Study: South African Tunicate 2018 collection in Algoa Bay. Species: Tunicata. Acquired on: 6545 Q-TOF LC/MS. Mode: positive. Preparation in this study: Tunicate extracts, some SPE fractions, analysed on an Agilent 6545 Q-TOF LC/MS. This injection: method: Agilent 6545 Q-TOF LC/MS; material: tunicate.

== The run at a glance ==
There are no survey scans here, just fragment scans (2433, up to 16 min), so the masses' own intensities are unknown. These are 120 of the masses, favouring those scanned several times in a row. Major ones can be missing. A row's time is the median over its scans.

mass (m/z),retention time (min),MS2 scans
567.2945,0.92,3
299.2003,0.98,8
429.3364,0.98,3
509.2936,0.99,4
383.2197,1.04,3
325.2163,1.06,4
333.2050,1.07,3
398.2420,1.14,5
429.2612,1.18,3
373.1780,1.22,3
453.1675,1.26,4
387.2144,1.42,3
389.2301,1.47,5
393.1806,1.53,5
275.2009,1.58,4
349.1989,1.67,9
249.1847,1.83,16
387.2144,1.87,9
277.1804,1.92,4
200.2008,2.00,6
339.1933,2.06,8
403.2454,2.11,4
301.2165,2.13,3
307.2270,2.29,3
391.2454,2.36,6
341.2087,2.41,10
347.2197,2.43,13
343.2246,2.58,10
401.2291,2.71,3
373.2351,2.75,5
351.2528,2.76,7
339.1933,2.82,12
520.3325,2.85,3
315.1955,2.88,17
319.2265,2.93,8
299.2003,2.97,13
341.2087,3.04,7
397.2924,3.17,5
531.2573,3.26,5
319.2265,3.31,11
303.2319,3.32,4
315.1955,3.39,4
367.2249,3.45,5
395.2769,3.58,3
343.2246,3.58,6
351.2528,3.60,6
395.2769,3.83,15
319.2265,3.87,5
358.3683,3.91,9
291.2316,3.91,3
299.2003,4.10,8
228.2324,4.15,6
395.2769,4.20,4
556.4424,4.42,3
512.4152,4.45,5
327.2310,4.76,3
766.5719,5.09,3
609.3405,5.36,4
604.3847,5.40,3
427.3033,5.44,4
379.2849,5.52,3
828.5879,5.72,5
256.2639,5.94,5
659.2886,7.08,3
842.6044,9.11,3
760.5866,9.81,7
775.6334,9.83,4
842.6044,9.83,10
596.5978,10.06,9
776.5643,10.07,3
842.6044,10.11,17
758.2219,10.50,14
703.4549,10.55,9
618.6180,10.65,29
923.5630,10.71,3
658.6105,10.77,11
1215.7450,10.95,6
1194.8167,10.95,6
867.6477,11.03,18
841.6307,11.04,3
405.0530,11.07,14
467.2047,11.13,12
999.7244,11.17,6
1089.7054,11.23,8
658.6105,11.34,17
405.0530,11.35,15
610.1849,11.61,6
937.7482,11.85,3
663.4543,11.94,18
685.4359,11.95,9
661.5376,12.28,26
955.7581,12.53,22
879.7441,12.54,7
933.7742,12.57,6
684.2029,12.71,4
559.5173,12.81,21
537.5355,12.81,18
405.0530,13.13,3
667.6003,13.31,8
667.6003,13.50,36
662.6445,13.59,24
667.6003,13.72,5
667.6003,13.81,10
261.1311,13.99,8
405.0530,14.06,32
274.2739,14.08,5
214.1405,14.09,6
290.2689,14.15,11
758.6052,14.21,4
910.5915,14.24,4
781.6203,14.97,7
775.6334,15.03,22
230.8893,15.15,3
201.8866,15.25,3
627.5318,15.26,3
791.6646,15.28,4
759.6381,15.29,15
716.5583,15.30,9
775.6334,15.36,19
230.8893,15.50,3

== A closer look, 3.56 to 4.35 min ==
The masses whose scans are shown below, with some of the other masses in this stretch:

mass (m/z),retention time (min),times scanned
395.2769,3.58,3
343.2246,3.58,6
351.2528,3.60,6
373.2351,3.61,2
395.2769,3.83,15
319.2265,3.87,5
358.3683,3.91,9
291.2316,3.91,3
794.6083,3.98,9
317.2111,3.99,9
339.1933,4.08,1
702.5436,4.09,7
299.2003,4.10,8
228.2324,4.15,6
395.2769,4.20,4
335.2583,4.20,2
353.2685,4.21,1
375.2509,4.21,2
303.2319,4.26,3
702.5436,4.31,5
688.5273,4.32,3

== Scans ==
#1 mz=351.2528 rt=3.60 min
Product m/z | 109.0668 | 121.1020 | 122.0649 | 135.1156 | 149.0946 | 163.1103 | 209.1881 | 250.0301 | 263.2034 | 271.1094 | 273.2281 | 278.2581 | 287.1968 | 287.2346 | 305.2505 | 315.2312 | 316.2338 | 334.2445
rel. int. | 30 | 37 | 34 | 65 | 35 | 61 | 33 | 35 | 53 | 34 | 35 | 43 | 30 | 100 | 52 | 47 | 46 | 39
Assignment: Tentative composition C21H35O4+.

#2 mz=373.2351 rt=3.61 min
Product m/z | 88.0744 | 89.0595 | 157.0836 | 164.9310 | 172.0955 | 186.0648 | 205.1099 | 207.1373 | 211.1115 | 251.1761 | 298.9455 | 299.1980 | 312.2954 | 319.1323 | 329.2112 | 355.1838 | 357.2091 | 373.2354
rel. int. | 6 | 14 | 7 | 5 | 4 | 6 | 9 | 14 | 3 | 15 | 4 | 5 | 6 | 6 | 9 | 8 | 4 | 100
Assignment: Tentative composition C21H34NaO4+.

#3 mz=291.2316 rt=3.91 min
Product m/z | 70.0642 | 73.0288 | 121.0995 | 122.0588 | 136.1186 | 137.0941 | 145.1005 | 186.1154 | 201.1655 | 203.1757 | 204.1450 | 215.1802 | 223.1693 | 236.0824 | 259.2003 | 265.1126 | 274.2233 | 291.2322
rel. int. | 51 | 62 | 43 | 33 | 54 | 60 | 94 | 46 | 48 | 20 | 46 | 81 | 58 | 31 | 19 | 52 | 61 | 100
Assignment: Precursor loses C5H8 to 223.1693. By mass alone: 145.1005 C11H13+, 73.0288 C3H5O2+, 70.0642 C4H8N+. Often a marker: 70.0642 (proline immonium); isomers are possible. No formula scored well. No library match.

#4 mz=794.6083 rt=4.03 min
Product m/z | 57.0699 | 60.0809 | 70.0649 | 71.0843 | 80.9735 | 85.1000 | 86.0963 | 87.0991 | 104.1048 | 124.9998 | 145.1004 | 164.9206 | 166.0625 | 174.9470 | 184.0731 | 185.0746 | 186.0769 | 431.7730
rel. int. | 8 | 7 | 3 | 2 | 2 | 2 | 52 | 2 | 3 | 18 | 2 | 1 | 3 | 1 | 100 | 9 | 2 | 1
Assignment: Lipid: PC O-38:5 (C46H84NO7P, [M+H]+). Sum composition; the individual chains are not resolved.
Peak assignments: 57.0699 C4H9+; 60.0809 C3H10N+; 86.0963 C5H12N+; 124.9998 C2H6O4P+; 184.0731 C5H15NO4P+

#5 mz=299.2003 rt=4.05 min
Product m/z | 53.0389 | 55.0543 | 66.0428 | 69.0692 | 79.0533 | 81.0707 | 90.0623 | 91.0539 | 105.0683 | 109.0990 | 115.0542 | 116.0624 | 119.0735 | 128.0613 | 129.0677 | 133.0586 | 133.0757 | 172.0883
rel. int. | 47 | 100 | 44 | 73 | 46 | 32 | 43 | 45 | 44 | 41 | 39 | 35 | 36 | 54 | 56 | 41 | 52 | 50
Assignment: Ion formula C20H27O2+; adduct and structure open. Confidence 1.00.
Peak assignments: 53.0389 C4H5+; 55.0543 C4H7+; 69.0692 C5H9+; 79.0533 C6H7+; 81.0707 C6H9+; 91.0539 C7H7+; 115.0542 C9H7+; 116.0624 C9H8+•; 128.0613 C10H8+•; 172.0883 C12H12O+•

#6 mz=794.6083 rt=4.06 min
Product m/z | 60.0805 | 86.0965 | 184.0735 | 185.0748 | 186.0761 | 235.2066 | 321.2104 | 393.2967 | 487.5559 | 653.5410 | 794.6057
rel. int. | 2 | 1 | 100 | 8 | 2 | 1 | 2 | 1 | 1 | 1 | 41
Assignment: Lipid: PC O-38:5 (C46H84NO7P, [M+H]+).
Peak assignments: 184.0735 C5H15NO4P+; 794.6057 C46H85NO7P+ (precursor)

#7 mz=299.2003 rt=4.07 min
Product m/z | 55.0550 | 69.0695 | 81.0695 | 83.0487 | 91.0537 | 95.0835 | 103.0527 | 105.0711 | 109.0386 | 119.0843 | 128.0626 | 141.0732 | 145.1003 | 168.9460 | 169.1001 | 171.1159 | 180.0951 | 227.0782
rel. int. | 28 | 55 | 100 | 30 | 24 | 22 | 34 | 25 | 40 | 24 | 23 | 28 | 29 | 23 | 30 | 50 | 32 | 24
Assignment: Ion formula C20H27O2+; adduct and structure open. Confidence 0.99.
Peak assignments: 55.0550 C4H7+; 69.0695 C5H9+; 81.0695 C6H9+; 83.0487 C5H7O+; 91.0537 C7H7+; 128.0626 C10H8+•; 145.1003 C11H13+; 169.1001 C13H13+; 171.1159 C13H15+

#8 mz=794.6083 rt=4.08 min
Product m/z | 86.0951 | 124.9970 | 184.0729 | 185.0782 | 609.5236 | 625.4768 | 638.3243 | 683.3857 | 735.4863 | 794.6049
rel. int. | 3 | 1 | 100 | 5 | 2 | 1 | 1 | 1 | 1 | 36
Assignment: [M+H]+ of PC O-38:5, C46H84NO7P (rule-based lipid annotation). Sum composition; the individual chains are not resolved.
Peak assignments: 184.0729 C5H15NO4P+; 794.6049 C46H85NO7P+ (precursor)

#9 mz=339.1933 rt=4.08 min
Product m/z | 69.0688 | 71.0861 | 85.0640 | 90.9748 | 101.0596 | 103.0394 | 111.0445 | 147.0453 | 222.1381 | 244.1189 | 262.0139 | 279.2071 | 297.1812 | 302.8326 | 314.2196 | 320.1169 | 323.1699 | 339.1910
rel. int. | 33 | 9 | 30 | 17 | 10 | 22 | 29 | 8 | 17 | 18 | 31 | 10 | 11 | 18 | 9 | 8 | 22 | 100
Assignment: Ion formula C20H28NaO3+; adduct and structure open. This ion alone may not settle the call.

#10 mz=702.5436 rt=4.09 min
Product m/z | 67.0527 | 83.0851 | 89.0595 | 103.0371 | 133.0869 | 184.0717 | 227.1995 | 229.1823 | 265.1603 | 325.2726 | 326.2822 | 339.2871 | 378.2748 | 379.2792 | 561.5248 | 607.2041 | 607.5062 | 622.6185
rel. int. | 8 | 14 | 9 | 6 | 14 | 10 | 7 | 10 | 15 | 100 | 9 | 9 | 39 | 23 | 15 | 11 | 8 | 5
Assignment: Ion formula C39H77NO7P+; adduct and structure open. Confidence 0.96. Class: Glycerophospholipids.
Peak assignments: 83.0851 C6H11+; 227.1995 C14H27O2+; 229.1823 C16H23N+•; 325.2726 C20H37O3+; 378.2748 C19H41NO4P+; 561.5248 C37H69O3+; 607.5062 C34H72O6P+ (loss of C5H5NO)

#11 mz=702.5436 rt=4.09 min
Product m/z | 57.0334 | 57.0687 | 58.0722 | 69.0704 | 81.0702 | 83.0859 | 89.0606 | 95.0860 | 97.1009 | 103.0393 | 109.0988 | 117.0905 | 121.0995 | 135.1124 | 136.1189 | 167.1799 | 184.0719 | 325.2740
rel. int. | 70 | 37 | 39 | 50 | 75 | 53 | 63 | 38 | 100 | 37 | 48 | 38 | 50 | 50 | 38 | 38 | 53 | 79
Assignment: Ion formula C39H77NO7P+; adduct and structure open. Confidence 0.94. Class: Glycerophospholipids.
Peak assignments: 57.0334 C3H5O+; 69.0704 C5H9+; 81.0702 C6H9+; 83.0859 C6H11+; 95.0860 C7H11+; 97.1009 C7H13+; 103.0393 C4H7O3+; 117.0905 C6H13O2+; 167.1799 C12H23+; 325.2740 C20H37O3+

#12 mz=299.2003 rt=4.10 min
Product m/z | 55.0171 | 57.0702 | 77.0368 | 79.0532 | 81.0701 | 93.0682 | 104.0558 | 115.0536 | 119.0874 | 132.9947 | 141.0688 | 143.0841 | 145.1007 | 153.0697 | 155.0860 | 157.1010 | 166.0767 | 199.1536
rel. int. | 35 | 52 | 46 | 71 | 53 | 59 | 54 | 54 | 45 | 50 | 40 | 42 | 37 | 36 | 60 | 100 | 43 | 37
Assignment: Ion formula C20H27O2+; adduct and structure open. Confidence 0.98.
Peak assignments: 55.0171 C3H3O+; 57.0702 C4H9+; 79.0532 C6H7+; 81.0701 C6H9+; 115.0536 C9H7+; 145.1007 C11H13+; 153.0697 C12H9+; 155.0860 C12H11+; 157.1010 C12H13+; 166.0767 C13H10+•

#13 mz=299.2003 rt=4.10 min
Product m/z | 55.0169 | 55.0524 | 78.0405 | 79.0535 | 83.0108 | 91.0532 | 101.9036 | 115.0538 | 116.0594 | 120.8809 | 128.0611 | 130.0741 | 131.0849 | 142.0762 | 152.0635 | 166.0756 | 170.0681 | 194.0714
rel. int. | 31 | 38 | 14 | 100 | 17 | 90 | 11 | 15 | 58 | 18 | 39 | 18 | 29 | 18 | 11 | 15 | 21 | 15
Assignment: Ion formula C20H27O2+; adduct and structure open. Confidence 1.00.
Peak assignments: 55.0169 C3H3O+; 79.0535 C6H7+; 91.0532 C7H7+; 115.0538 C9H7+; 128.0611 C10H8+•; 131.0849 C10H11+

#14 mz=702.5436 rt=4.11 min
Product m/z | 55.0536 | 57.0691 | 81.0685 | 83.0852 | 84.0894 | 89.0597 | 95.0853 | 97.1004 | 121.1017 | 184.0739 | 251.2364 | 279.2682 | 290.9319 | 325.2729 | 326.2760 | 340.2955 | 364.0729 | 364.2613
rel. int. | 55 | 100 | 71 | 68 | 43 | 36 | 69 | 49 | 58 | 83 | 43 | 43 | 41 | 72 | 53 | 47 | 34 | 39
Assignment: Tentative composition C39H77NO7P+. Confidence 0.58. Class: Glycerophospholipids.
Peak assignments: 55.0536 C4H7+; 57.0691 C4H9+; 83.0852 C6H11+; 95.0853 C7H11+; 97.1004 C7H13+; 121.1017 C9H13+; 184.0739 C5H15NO4P+; 251.2364 C17H31O+; 279.2682 C19H35O+; 325.2729 C20H37O3+

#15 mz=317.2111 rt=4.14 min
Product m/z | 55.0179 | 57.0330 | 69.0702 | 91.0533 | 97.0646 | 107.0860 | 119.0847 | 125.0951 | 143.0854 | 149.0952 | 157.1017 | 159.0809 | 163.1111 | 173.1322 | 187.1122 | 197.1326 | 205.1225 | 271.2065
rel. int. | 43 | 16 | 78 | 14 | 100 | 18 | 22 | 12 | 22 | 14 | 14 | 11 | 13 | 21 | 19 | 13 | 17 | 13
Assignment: Ion formula C20H29O3+; adduct and structure open. Confidence 0.99.
Peak assignments: 55.0179 C3H3O+; 57.0330 C3H5O+; 69.0702 C5H9+; 91.0533 C7H7+; 97.0646 C6H9O+; 107.0860 C8H11+; 119.0847 C9H11+; 125.0951 C8H13O+; 143.0854 C11H11+; 149.0952 C10H13O+; 157.1017 C12H13+; 159.0809 C11H11O+; 163.1111 C11H15O+; 173.1322 C13H17+; 187.1122 C13H15O+; 197.1326 C15H17+; 205.1225 C13H17O2+; 271.2065 C19H27O+ (loss of CH2O2)

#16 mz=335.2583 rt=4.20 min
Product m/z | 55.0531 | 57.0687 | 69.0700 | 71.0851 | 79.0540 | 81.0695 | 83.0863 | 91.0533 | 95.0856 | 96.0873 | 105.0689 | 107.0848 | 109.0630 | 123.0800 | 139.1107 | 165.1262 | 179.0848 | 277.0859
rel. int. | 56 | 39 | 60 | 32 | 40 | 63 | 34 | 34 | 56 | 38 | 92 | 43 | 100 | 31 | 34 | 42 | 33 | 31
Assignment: Ion formula C21H35O3+; adduct and structure open. Confidence 0.90.
Peak assignments: 69.0700 C5H9+; 71.0851 C5H11+; 79.0540 C6H7+; 81.0695 C6H9+; 83.0863 C6H11+; 91.0533 C7H7+; 95.0856 C7H11+; 105.0689 C8H9+; 107.0848 C8H11+; 123.0800 C8H11O+; 139.1107 C9H15O+

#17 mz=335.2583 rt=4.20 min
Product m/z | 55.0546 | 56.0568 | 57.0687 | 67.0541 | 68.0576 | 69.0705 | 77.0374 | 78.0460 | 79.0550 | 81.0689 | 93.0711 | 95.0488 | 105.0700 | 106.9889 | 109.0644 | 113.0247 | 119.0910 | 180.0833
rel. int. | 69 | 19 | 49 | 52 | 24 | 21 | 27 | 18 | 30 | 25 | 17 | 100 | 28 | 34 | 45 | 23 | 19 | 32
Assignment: Ion formula C21H35O3+; adduct and structure open. Confidence 0.98.
Structure candidates for C21H34O3 [M+H]+, most likely first: 3-[(Z)-hexadec-7-enyl]-4-methylfuran-2,5-dione, CCCCCCCCC=CCCCCCCC1=C(C)C(=O)OC1=O 6%; CCCCCC(O)C#CCC1CC1CCC=CCCCC(=O)OC 6%; CCCCCCCCC1C=CC(=O)C1=CCCCCCC(=O)OC 5%; none of these 83%
Peak assignments: 55.0546 C4H7+; 67.0541 C5H7+; 69.0705 C5H9+; 78.0460 C6H6+•; 79.0550 C6H7+; 81.0689 C6H9+; 95.0488 C6H7O+; 105.0700 C8H9+; 109.0644 C7H9O+

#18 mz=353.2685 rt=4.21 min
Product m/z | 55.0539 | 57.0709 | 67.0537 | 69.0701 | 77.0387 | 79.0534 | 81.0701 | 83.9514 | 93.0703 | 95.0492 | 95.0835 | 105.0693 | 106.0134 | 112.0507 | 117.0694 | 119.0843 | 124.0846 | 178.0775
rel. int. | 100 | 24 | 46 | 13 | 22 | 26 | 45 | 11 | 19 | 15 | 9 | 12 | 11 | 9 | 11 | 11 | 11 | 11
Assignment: Ion formula C21H37O4+; adduct and structure open. Confidence 0.96.
Peak assignments: 55.0539 C4H7+; 67.0537 C5H7+; 69.0701 C5H9+; 77.0387 C6H5+; 79.0534 C6H7+; 81.0701 C6H9+; 93.0703 C7H9+; 95.0492 C6H7O+; 105.0693 C8H9+; 117.0694 C9H9+

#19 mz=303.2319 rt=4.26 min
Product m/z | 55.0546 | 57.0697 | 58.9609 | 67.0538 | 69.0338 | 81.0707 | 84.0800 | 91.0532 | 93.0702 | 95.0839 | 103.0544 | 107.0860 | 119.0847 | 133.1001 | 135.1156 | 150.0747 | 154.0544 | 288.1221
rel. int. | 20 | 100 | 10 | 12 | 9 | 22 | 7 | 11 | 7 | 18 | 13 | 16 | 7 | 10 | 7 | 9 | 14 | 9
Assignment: Ion formula C20H31O2+; adduct and structure open. Confidence 1.00.
Peak assignments: 55.0546 C4H7+; 57.0697 C4H9+; 67.0538 C5H7+; 69.0338 C4H5O+; 81.0707 C6H9+; 91.0532 C7H7+; 93.0702 C7H9+; 103.0544 C8H7+; 107.0860 C8H11+; 119.0847 C9H11+; 133.1001 C10H13+

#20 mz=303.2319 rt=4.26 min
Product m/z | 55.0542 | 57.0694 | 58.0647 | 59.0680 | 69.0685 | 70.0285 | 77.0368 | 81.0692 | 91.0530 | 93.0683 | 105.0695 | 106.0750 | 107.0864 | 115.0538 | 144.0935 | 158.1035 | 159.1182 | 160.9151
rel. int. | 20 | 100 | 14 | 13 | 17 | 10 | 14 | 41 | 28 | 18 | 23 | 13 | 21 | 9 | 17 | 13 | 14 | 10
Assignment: Ion formula C20H31O2+; adduct and structure open. Confidence 1.00.
Peak assignments: 55.0542 C4H7+; 57.0694 C4H9+; 81.0692 C6H9+; 105.0695 C8H9+; 107.0864 C8H11+; 115.0538 C9H7+; 144.0935 C11H12+•

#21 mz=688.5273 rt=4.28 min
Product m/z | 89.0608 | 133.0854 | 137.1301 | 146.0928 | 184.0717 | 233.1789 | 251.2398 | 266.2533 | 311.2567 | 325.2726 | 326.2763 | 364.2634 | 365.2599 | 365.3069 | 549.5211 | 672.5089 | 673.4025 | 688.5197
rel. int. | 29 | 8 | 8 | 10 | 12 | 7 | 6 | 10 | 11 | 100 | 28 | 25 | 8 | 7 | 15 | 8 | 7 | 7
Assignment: Ion formula C38H75NO7P+; adduct and structure open. Confidence 0.98. Class: Glycerophospholipids.
Peak assignments: 311.2567 C19H35O3+; 325.2726 C20H37O3+; 364.2634 C25H34NO+; 549.5211 C36H69O3+; 688.5197 C38H75NO7P+ (precursor)

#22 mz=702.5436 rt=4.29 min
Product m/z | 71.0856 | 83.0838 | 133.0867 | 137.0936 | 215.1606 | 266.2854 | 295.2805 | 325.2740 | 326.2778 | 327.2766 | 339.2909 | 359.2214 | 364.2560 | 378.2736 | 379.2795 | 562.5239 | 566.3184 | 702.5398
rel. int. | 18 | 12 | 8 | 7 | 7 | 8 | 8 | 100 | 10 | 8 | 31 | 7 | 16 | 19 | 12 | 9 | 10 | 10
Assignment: Ion formula C39H77NO7P+; adduct and structure open. Confidence 0.96. Class: Glycerophospholipids.
Peak assignments: 71.0856 C5H11+; 266.2854 C18H36N+; 325.2740 C20H37O3+; 339.2909 C21H39O3+; 359.2214 C22H31O4+; 702.5398 C39H77NO7P+ (precursor)

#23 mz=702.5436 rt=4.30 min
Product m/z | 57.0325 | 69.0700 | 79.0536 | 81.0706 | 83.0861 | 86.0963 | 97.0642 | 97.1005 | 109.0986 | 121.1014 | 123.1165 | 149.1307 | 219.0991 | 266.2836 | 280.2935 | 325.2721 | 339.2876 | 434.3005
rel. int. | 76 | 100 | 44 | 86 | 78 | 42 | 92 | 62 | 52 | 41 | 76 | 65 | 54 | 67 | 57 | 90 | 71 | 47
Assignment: Ion formula C39H77NO7P+; adduct and structure open. Confidence 0.98. Class: Glycerophospholipids.
Peak assignments: 57.0325 C3H5O+; 69.0700 C5H9+; 79.0536 C6H7+; 81.0706 C6H9+; 83.0861 C6H11+; 86.0963 C5H12N+; 97.0642 C6H9O+; 97.1005 C7H13+; 121.1014 C9H13+; 123.1165 C9H15+; 266.2836 C18H36N+; 325.2721 C20H37O3+; 339.2876 C21H39O3+; 434.3005 C22H45NO5P+

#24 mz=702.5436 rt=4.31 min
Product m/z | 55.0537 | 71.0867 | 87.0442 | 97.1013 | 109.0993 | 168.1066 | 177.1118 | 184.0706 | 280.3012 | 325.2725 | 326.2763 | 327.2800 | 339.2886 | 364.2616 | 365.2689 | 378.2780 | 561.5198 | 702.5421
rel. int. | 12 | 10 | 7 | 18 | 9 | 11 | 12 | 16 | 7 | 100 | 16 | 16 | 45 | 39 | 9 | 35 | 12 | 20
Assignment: Ion formula C39H77NO7P+; adduct and structure open. Confidence 1.00. Class: Glycerophospholipids.
Peak assignments: 55.0537 C4H7+; 87.0442 C4H7O2+; 97.1013 C7H13+; 280.3012 C19H38N+; 325.2725 C20H37O3+; 339.2886 C21H39O3+; 365.2689 C22H37O4+; 702.5421 C39H77NO7P+ (precursor)

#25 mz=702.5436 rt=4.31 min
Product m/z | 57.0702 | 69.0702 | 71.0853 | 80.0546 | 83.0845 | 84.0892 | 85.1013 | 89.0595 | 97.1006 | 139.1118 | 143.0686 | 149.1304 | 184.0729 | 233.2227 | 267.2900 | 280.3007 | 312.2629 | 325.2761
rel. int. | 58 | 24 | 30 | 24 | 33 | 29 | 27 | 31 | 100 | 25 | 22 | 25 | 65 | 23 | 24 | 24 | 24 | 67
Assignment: Tentative composition C39H77NO7P+. Confidence 0.74. Class: Glycerophospholipids.
Peak assignments: 57.0702 C4H9+; 69.0702 C5H9+; 71.0853 C5H11+; 83.0845 C6H11+; 85.1013 C6H13+; 97.1006 C7H13+; 139.1118 C9H15O+; 184.0729 C5H15NO4P+; 280.3007 C19H38N+; 325.2761 C23H35N+•

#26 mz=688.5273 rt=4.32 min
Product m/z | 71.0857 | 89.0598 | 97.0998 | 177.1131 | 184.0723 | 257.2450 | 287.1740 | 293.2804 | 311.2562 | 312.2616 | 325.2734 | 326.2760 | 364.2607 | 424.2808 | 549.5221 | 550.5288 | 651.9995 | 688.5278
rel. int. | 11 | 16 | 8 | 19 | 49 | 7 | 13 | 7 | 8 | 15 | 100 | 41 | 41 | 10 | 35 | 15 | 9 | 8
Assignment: Ion formula C38H75NO7P+; adduct and structure open. Confidence 1.00. Class: Glycerophospholipids.
Peak assignments: 71.0857 C5H11+; 184.0723 C5H15NO4P+; 311.2562 C19H35O3+; 325.2734 C20H37O3+; 364.2607 C18H39NO4P+; 424.2808 C20H43NO6P+; 549.5221 C36H69O3+; 688.5278 C38H75NO7P+ (precursor)

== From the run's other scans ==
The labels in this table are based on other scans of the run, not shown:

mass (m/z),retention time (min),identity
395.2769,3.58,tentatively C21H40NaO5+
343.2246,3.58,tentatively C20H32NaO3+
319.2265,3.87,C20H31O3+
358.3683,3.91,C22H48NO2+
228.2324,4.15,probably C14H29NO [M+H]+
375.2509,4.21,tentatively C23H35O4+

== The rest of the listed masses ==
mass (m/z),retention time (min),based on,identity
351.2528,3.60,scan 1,tentatively C21H35O4+
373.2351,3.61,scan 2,tentatively C21H34NaO4+
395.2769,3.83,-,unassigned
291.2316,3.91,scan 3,unassigned
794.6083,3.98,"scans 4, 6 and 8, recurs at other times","PC O-38:5, C46H84NO7P [M+H]+ (perhaps background, or a peak's tail)"
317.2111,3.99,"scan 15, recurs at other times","C20H29O3+ (perhaps background, or a peak's tail)"
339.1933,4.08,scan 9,probably C20H28NaO3+
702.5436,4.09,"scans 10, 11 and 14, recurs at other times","C39H77NO7P+ (perhaps background, or a peak's tail)"
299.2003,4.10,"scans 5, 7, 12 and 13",C20H27O2+
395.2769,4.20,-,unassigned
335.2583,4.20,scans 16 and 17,C21H35O3+
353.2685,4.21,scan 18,C21H37O4+
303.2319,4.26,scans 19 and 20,C20H31O2+
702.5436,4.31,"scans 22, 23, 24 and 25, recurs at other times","C39H77NO7P+ (perhaps background, or a peak's tail)"
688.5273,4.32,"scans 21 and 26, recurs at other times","C38H75NO7P+ (perhaps background, or a peak's tail)"